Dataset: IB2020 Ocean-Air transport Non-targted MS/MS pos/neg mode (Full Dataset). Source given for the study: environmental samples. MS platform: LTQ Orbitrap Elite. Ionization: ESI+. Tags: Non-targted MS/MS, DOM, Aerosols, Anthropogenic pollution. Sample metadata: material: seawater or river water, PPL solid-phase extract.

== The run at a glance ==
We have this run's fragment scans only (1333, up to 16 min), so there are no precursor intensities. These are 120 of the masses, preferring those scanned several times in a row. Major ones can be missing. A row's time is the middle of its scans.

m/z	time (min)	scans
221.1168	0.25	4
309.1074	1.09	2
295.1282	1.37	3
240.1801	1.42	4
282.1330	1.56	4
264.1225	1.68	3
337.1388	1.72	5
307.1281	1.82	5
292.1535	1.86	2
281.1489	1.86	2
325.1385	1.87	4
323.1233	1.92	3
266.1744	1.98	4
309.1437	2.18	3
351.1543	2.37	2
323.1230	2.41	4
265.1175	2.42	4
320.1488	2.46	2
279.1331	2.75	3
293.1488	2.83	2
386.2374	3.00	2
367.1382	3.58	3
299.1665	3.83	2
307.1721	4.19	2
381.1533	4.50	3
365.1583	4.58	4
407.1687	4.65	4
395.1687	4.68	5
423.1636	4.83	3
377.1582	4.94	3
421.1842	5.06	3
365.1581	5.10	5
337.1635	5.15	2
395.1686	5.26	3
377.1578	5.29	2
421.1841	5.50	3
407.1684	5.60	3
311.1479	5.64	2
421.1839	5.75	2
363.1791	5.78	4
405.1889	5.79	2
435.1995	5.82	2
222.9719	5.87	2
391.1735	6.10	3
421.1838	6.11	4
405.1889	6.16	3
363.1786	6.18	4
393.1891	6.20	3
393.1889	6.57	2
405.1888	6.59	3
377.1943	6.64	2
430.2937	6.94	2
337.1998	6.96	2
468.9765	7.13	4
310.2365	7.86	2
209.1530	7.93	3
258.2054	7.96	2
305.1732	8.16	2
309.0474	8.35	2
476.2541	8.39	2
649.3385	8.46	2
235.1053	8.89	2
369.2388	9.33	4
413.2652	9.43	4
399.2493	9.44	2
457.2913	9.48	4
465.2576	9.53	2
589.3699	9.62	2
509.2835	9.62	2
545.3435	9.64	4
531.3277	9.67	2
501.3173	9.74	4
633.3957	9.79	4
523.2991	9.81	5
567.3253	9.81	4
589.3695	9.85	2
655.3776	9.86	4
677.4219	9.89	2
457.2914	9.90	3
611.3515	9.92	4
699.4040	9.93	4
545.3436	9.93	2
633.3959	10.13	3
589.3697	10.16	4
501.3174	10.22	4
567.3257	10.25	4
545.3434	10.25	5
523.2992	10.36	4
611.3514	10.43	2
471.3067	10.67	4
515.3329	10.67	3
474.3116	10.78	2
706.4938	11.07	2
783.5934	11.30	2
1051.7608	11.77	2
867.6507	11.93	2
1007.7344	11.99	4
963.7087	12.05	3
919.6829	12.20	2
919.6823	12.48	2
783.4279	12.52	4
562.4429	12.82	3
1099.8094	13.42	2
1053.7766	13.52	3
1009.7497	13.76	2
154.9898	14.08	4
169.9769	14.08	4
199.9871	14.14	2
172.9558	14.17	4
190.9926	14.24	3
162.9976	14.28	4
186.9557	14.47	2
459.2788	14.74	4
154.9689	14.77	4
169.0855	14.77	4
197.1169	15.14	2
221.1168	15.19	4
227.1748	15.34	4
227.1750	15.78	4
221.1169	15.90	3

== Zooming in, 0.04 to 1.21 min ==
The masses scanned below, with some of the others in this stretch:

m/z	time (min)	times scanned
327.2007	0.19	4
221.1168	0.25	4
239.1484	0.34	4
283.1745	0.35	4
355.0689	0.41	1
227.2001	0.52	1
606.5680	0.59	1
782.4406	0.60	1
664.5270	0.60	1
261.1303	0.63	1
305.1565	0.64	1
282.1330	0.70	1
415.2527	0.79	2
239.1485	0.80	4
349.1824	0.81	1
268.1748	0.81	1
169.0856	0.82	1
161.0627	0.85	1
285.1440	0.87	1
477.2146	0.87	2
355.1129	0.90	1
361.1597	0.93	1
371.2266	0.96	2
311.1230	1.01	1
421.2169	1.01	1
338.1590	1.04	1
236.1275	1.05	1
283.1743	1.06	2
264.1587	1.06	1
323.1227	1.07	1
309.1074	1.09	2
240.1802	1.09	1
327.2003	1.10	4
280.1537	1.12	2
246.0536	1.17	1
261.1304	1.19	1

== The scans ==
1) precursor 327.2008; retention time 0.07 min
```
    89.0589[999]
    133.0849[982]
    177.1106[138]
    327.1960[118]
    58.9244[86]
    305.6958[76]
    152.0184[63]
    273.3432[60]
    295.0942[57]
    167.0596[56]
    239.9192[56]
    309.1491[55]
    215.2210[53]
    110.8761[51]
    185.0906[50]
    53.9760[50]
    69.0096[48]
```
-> Best structure, with high confidence: heptaethylene glycol, OCCOCCOCCOCCOCCOCCOCCO (C14H30O8, [M+H]+). (p = 0.92). Class: Organooxygen compounds. A better scan would help confirm this.
Structure candidates for C14H30O8 [M+H]+, most likely first:
  heptaethylene glycol, OCCOCCOCCOCCOCCOCCOCCO 0.92
  something else 0.08
Peaks:
  327.1960 = precursor
  177.1106 = C8H17O4+ (piece *CCOCCOCCOCCO)
  133.0849 = C6H13O3+ (piece *CCOCCOCCO)
  89.0589 = C4H9O2+ (piece *CCOCCO)

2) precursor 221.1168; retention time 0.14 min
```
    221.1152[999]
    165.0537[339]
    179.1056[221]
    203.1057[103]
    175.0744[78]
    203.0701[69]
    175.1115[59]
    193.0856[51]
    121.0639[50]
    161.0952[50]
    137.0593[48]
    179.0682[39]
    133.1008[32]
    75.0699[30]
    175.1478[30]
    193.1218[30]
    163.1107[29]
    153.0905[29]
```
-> Ion C13H17O3+, likely [M+H]+ of C13H16O3; structure open. (p = 0.78).
Peaks:
  221.1152 = precursor
  203.1057 = C13H15O2+ (loss of H2O)
  193.1218 = C12H17O2+ (loss of CO)
  193.0856 = C11H13O3+ (loss of C2H4)
  179.1056 = C11H15O2+ (loss of C2H2O)
  179.0682 = C10H11O3+ (loss of C3H6)
  175.1115 = C12H15O+ (loss of CH2O2)
  175.0744 = C11H11O2+ (loss of C2H6O)
  165.0537 = C9H9O3+ (loss of C4H8)
  163.1107 = C11H15O+ (loss of C2H2O2)
  161.0952 = C11H13O+ (loss of C2H4O2)
  153.0905 = C9H13O2+ (loss of C4H4O)
  137.0593 = C8H9O2+ (loss of C5H8O)
  133.1008 = C10H13+ (loss of C3H4O3)
  121.0639 = C8H9O+

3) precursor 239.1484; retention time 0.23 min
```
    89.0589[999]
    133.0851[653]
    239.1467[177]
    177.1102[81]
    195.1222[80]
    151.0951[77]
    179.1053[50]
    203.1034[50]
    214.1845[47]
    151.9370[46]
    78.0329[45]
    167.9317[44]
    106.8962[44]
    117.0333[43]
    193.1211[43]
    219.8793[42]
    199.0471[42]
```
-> [M+H]+ of C10H22O6; best candidate, uncertain: pentaethylene glycol, OCCOCCOCCOCCOCCO. (p = 0.56).
Structure candidates for C10H22O6 [M+H]+, most likely first:
  pentaethylene glycol, OCCOCCOCCOCCOCCO 0.56
  something else 0.44
Peaks:
  239.1467 = precursor
  195.1222 = C8H19O5+ (loss of C2H4O)
  177.1102 = C8H17O4+ (loss of C2H6O2)
  151.0951 = C6H15O4+ (loss of C4H8O2)
  133.0851 = C6H13O3+
  89.0589 = C4H9O2+

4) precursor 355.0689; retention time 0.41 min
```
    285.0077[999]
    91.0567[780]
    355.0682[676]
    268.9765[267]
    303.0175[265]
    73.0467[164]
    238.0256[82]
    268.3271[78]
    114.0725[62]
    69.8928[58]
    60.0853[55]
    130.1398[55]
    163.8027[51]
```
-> Reads as siloxane background ion. (p = 0.95)

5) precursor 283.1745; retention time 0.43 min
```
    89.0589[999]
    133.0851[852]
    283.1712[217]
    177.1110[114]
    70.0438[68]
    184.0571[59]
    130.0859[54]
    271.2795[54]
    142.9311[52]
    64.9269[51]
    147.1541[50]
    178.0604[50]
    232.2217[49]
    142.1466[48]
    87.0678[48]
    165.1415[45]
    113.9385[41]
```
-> [M+H]+ of C12H26O7; best candidate, uncertain: Hexaethylene glycol, OCCOCCOCCOCCOCCOCCO. A better scan would help confirm this. (p = 0.54).
Structure candidates for C12H26O7 [M+H]+, most likely first:
  Hexaethylene glycol, OCCOCCOCCOCCOCCOCCO 0.54
  something else 0.46
Peaks:
  283.1712 = precursor
  177.1110 = C8H17O4+
  133.0851 = C6H13O3+
  89.0589 = C4H9O2+

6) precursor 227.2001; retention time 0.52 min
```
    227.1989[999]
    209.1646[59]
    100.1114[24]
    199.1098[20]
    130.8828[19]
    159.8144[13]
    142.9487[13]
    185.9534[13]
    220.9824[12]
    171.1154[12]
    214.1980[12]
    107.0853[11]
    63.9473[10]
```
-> No confident formula. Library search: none.

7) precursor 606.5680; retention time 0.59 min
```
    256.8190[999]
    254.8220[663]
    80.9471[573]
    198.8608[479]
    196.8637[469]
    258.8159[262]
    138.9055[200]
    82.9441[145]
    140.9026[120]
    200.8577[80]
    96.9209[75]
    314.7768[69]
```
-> Reads as inorganic or metal-containing ion. (p = 0.80)

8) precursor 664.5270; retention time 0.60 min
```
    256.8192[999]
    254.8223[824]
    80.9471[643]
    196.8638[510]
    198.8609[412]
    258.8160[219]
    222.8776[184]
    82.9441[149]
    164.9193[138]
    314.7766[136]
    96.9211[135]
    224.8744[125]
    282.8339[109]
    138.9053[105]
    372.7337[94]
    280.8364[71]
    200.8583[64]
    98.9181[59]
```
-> Reads as inorganic or metal-containing ion. (p = 0.80)

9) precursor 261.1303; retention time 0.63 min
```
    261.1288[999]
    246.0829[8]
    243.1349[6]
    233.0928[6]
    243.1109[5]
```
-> Ion formula probably C10H22NaO6+. Another ion of the same compound would help confirm this.

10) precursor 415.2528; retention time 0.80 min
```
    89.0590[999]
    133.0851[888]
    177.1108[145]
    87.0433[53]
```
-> [M+H]+ of C18H38O10; best candidate, uncertain: Nonaethylene glycol, OCCOCCOCCOCCOCCOCCOCCOCCOCCO. (p = 0.59). Class: Organooxygen compounds.
Structure candidates for C18H38O10 [M+H]+, most likely first:
  Nonaethylene glycol, OCCOCCOCCOCCOCCOCCOCCOCCOCCO 0.59
  something else 0.41
Peaks:
  177.1108 = C8H17O4+
  133.0851 = C6H13O3+
  89.0590 = C4H9O2+
  87.0433 = C4H7O2+

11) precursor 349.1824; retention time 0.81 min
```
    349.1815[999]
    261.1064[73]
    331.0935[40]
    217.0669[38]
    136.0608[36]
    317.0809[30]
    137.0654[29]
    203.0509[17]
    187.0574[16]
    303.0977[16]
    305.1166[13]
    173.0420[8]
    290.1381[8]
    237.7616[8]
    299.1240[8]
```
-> Ion formula probably C14H30NaO8+. Another ion of the same compound would help confirm this.

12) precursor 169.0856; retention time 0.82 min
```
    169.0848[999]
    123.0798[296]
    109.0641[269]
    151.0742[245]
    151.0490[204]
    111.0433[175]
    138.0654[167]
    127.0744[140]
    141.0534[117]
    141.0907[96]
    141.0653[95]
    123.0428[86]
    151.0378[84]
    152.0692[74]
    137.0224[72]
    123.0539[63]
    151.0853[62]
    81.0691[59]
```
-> Ion C9H13O3+, likely [M+H]+ of C9H12O3; structure open. (p = 0.78).
Structure candidates for C9H12O3 [M+H]+, most likely first:
  3-methyl-2-(3-oxobutyl)-2H-furan-5-one, CC(=O)CCC1OC(=O)C=C1C 0.06
  Salinilactone F, CCCC(=O)C12CC1COC2=O 0.04
  something else 0.90
Peaks:
  169.0848 = precursor
  151.0742 = C9H11O2+ (loss of H2O)
  141.0907 = C8H13O2+ (loss of CO)
  141.0534 = C7H9O3+ (loss of C2H4)
  127.0744 = C7H11O2+ (loss of C2H2O)
  123.0798 = C8H11O+ (loss of CH2O2)
  123.0428 = C7H7O2+ (loss of C2H6O)
  111.0433 = C6H7O2+ (loss of C3H6O)
  109.0641 = C7H9O+ (loss of C2H4O2)
  81.0691 = C6H9+ (loss of C3H4O3)

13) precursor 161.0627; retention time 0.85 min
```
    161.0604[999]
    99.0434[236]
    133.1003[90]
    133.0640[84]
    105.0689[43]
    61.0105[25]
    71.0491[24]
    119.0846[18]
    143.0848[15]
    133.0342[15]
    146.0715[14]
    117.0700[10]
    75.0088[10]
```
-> Ion formula probably C7H13O2S+. This spectrum alone may not be enough to confirm it. (p = 0.70).
Peaks:
  161.0604 = precursor
  99.0434 = C5H7O2+ (loss of C2H6S)
  71.0491 = C4H7O+ (loss of C3H6OS)
  61.0105 = C2H5S+

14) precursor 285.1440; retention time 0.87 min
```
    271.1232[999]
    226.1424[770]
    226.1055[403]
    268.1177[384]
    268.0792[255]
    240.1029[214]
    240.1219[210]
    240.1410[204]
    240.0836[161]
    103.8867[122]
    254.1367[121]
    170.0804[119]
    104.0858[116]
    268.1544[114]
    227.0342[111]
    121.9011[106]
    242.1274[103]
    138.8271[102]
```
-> Ion formula probably C13H21N2O5+. A better scan would help confirm this. Some main peaks are unassigned, so the spectrum may be mixed.

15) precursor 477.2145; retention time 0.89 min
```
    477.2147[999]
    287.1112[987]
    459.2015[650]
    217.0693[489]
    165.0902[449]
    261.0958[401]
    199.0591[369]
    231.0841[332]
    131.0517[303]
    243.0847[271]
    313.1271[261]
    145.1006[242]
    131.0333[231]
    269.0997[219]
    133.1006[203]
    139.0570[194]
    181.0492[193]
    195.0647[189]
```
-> Precursor loses H2O to 459.2015. Small ions: 165.0902 C10H13O2+, 145.1006 C11H13+, 133.1006 C10H13+, 131.0333 C5H7O4+. No confident formula. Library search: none.

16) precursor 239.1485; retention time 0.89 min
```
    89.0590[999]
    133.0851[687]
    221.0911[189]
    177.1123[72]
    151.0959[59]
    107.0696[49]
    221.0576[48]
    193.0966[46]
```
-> Ranked ion formulas (unconfirmed): C10H23O6+ 0.52. Top candidate: [M+H]+ of C10H22O6. Under C10H23O6+: fragments: 151.0959 C6H15O4+, 133.0851 C6H13O3+, 107.0696 C4H11O3+, 89.0590 C4H9O2+. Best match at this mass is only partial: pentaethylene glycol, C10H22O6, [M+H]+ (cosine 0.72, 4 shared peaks).

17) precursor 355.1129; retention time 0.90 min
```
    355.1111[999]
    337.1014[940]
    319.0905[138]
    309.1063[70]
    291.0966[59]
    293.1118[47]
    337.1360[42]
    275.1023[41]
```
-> Ion C15H19N2O8+, likely [M+H]+ of C15H18N2O8; structure open. (p = 0.88).
Structure candidates for C15H18N2O8 [M+H]+, most likely first:
  O=C(O)CCCC(NC=CC1=CC(C(=O)O)=NC(C(=O)O)C1)C(=O)O (in silico) 0.08
  Nc1c(CC(=O)O)c(N)c(CC(=O)O)c(CC(=O)O)c1CCC(=O)O 0.04
  Nc1c(CCC(=O)O)c(CC(=O)O)c(N)c(CC(=O)O)c1CC(=O)O 0.03
  something else 0.85
Peaks:
  355.1111 = precursor
  337.1014 = C15H17N2O7+ (loss of H2O)
  319.0905 = C15H15N2O6+ (loss of 2 H2O)
  309.1063 = C14H17N2O6+ (loss of CH2O2)
  293.1118 = C14H17N2O5+ (loss of CH2O3)

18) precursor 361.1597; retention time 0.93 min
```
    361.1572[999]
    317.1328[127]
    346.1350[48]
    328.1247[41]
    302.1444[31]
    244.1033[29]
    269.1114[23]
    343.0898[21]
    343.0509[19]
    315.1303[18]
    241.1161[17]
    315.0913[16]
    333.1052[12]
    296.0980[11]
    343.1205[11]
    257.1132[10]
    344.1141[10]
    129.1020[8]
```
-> Ion C15H25N2O8+, likely [M+H]+ of C15H24N2O8; structure open. (p = 0.90). Class: Carboxylic acids and derivatives.
Structure candidates for C15H24N2O8 [M+H]+, most likely first:
  COC1=C(NC(C(=O)O)C(C)O)CC(O)(CO)CC1=NC=C(O)CO (in silico) 0.14
  COC1=C(NCC(C)=O)CC(O)(CO)C(O)C1=NC(C(=O)O)C(C)O 0.12
  something else 0.74
Peaks:
  361.1572 = precursor
  346.1350 = C14H22N2O8+•
  328.1247 = C14H20N2O7+•
  317.1328 = C13H21N2O7+ (loss of C2H4O)
  302.1444 = C13H22N2O6+•
  269.1114 = C12H17N2O5+ (loss of C3H8O3)
  244.1033 = C10H16N2O5+•
  241.1161 = C11H17N2O4+
  129.1020 = C6H13N2O+

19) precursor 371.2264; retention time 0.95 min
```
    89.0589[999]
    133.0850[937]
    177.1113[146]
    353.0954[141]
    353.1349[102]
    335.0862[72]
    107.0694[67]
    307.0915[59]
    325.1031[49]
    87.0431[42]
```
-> [M+H]+ of C16H34O9; best candidate, uncertain: Octaethylene glycol, OCCOCCOCCOCCOCCOCCOCCOCCO. A better scan would help confirm this. (p = 0.70).
Structure candidates for C16H34O9 [M+H]+, most likely first:
  Octaethylene glycol, OCCOCCOCCOCCOCCOCCOCCOCCO 0.70
  something else 0.30
Peaks:
  177.1113 = C8H17O4+
  133.0850 = C6H13O3+
  107.0694 = C4H11O3+
  89.0589 = C4H9O2+
  87.0431 = C4H7O2+

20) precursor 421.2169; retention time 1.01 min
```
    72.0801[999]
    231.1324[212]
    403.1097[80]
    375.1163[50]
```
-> Small ions: 72.0801 C4H10N+. Ranked ion formulas (unconfirmed): C18H33N2O9+ 0.20. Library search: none.

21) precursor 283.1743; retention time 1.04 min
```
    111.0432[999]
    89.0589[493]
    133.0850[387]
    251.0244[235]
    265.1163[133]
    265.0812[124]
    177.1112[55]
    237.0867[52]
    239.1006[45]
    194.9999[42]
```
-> Ranked ion formulas (unconfirmed): C12H27O7+ 0.52. Top candidate: [M+H]+ of C12H26O7. Under C12H27O7+: assigned product ions: 177.1112 C8H17O4+, 133.0850 C6H13O3+, 111.0432 C6H7O2+, 89.0589 C4H9O2+. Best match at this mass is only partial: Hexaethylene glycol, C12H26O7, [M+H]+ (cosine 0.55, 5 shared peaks).

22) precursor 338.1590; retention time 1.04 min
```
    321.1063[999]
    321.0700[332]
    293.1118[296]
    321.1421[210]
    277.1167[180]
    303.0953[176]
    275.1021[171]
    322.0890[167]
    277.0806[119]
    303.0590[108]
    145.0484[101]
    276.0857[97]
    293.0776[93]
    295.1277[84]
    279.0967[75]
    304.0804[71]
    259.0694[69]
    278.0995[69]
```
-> Reads as metal adduct ion. (p = 0.75)

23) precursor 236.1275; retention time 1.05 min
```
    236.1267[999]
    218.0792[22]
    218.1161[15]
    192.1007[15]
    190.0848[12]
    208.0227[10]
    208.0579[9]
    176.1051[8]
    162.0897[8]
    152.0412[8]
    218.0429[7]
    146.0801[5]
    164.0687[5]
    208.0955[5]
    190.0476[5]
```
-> Ion formula probably C13H18NO3+. (p = 0.61).
Peaks:
  236.1267 = precursor
  218.1161 = C13H16NO2+ (loss of H2O)
  208.0955 = C11H14NO3+ (loss of C2H4)
  192.1007 = C11H14NO2+ (loss of C2H4O)
  190.0848 = C11H12NO2+ (loss of C2H6O)
  176.1051 = C11H14NO+ (loss of C2H4O2)
  164.0687 = C9H10NO2+ (loss of C4H8O)
  162.0897 = C10H12NO+ (loss of C3H6O2)
  146.0801 = C6H12NO3+ (loss of C7H6)

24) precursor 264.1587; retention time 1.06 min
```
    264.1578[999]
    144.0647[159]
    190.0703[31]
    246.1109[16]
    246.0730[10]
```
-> Ion formula C15H22NO3+; adduct and structure open. A better scan would help confirm this. (p = 0.92).
Peaks:
  264.1578 = precursor
  144.0647 = C6H10NO3+

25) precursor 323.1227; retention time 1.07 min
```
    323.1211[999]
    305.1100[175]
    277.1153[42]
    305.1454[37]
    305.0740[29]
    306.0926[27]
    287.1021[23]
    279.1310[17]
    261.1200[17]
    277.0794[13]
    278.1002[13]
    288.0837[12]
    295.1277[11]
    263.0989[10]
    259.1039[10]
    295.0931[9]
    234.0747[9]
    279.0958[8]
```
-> Ion formula C15H19N2O6+; adduct and structure open.

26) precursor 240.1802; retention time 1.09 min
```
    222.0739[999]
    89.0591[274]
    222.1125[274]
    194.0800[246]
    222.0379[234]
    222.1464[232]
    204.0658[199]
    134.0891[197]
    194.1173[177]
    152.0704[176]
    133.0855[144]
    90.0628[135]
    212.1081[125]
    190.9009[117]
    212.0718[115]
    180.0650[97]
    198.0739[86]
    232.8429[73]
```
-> Ion formula C10H26NO5+; adduct and structure open. A better scan would help confirm this.

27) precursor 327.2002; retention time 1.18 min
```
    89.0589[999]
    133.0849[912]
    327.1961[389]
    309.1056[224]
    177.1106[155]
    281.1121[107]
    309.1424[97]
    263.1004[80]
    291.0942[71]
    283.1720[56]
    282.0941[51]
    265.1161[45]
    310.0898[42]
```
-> Best structure, with high confidence: heptaethylene glycol, OCCOCCOCCOCCOCCOCCOCCO (C14H30O8, [M+H]+). (p = 0.92). Class: Organooxygen compounds. A better scan would help confirm this.
Structure candidates for C14H30O8 [M+H]+, most likely first:
  heptaethylene glycol, OCCOCCOCCOCCOCCOCCOCCO 0.92
  something else 0.08
Peaks:
  327.1961 = precursor
  177.1106 = C8H17O4+ (piece *CCOCCOCCOCCO)
  133.0849 = C6H13O3+ (piece *CCOCCOCCO)
  89.0589 = C4H9O2+ (piece *CCOCCO)

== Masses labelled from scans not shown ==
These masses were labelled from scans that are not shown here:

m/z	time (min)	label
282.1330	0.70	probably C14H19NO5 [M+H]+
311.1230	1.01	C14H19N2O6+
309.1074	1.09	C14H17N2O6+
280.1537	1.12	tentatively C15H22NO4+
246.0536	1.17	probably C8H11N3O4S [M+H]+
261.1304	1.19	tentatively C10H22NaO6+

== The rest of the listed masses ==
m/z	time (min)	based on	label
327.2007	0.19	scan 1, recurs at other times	likely heptaethylene glycol, C14H30O8 [M+H]+, usually a lab contaminant (perhaps background, or a peak's tail)
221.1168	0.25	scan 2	probably C13H16O3 [M+H]+
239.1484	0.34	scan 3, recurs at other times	tentatively pentaethylene glycol, C10H22O6 [M+H]+, usually a lab contaminant (perhaps background, or a peak's tail)
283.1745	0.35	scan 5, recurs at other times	tentatively Hexaethylene glycol, C12H26O7 [M+H]+, usually a lab contaminant (perhaps background, or a peak's tail)
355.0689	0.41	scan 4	probably a siloxane background ion
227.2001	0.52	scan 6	unassigned
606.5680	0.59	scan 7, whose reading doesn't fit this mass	unassigned
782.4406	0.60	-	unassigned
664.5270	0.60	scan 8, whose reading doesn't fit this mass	unassigned
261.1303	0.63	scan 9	tentatively C10H22NaO6+
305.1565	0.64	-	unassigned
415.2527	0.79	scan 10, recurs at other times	tentatively Nonaethylene glycol, C18H38O10 [M+H]+, usually a lab contaminant (perhaps background, or a peak's tail)
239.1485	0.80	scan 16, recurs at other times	unassigned (perhaps background, or a peak's tail)
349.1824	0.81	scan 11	tentatively C14H30NaO8+
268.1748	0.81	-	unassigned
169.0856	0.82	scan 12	probably C9H12O3 [M+H]+
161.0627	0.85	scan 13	tentatively C7H13O2S+
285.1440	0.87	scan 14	tentatively C13H21N2O5+ (the spectrum may be mixed)
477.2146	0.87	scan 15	unassigned
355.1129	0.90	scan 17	probably C15H18N2O8 [M+H]+
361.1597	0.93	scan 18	probably C15H24N2O8 [M+H]+
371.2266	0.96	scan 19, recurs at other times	tentatively Octaethylene glycol, C16H34O9 [M+H]+, usually a lab contaminant (perhaps background, or a peak's tail)
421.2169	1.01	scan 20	unassigned
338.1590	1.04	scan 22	probably a metal adduct ion
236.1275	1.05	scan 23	tentatively C13H18NO3+
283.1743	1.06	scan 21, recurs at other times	unassigned (perhaps background, or a peak's tail)
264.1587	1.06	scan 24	probably C15H22NO3+
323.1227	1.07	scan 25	probably C15H19N2O6+
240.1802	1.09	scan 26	probably C10H26NO5+
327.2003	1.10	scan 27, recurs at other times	likely heptaethylene glycol, C14H30O8 [M+H]+, usually a lab contaminant (perhaps background, or a peak's tail)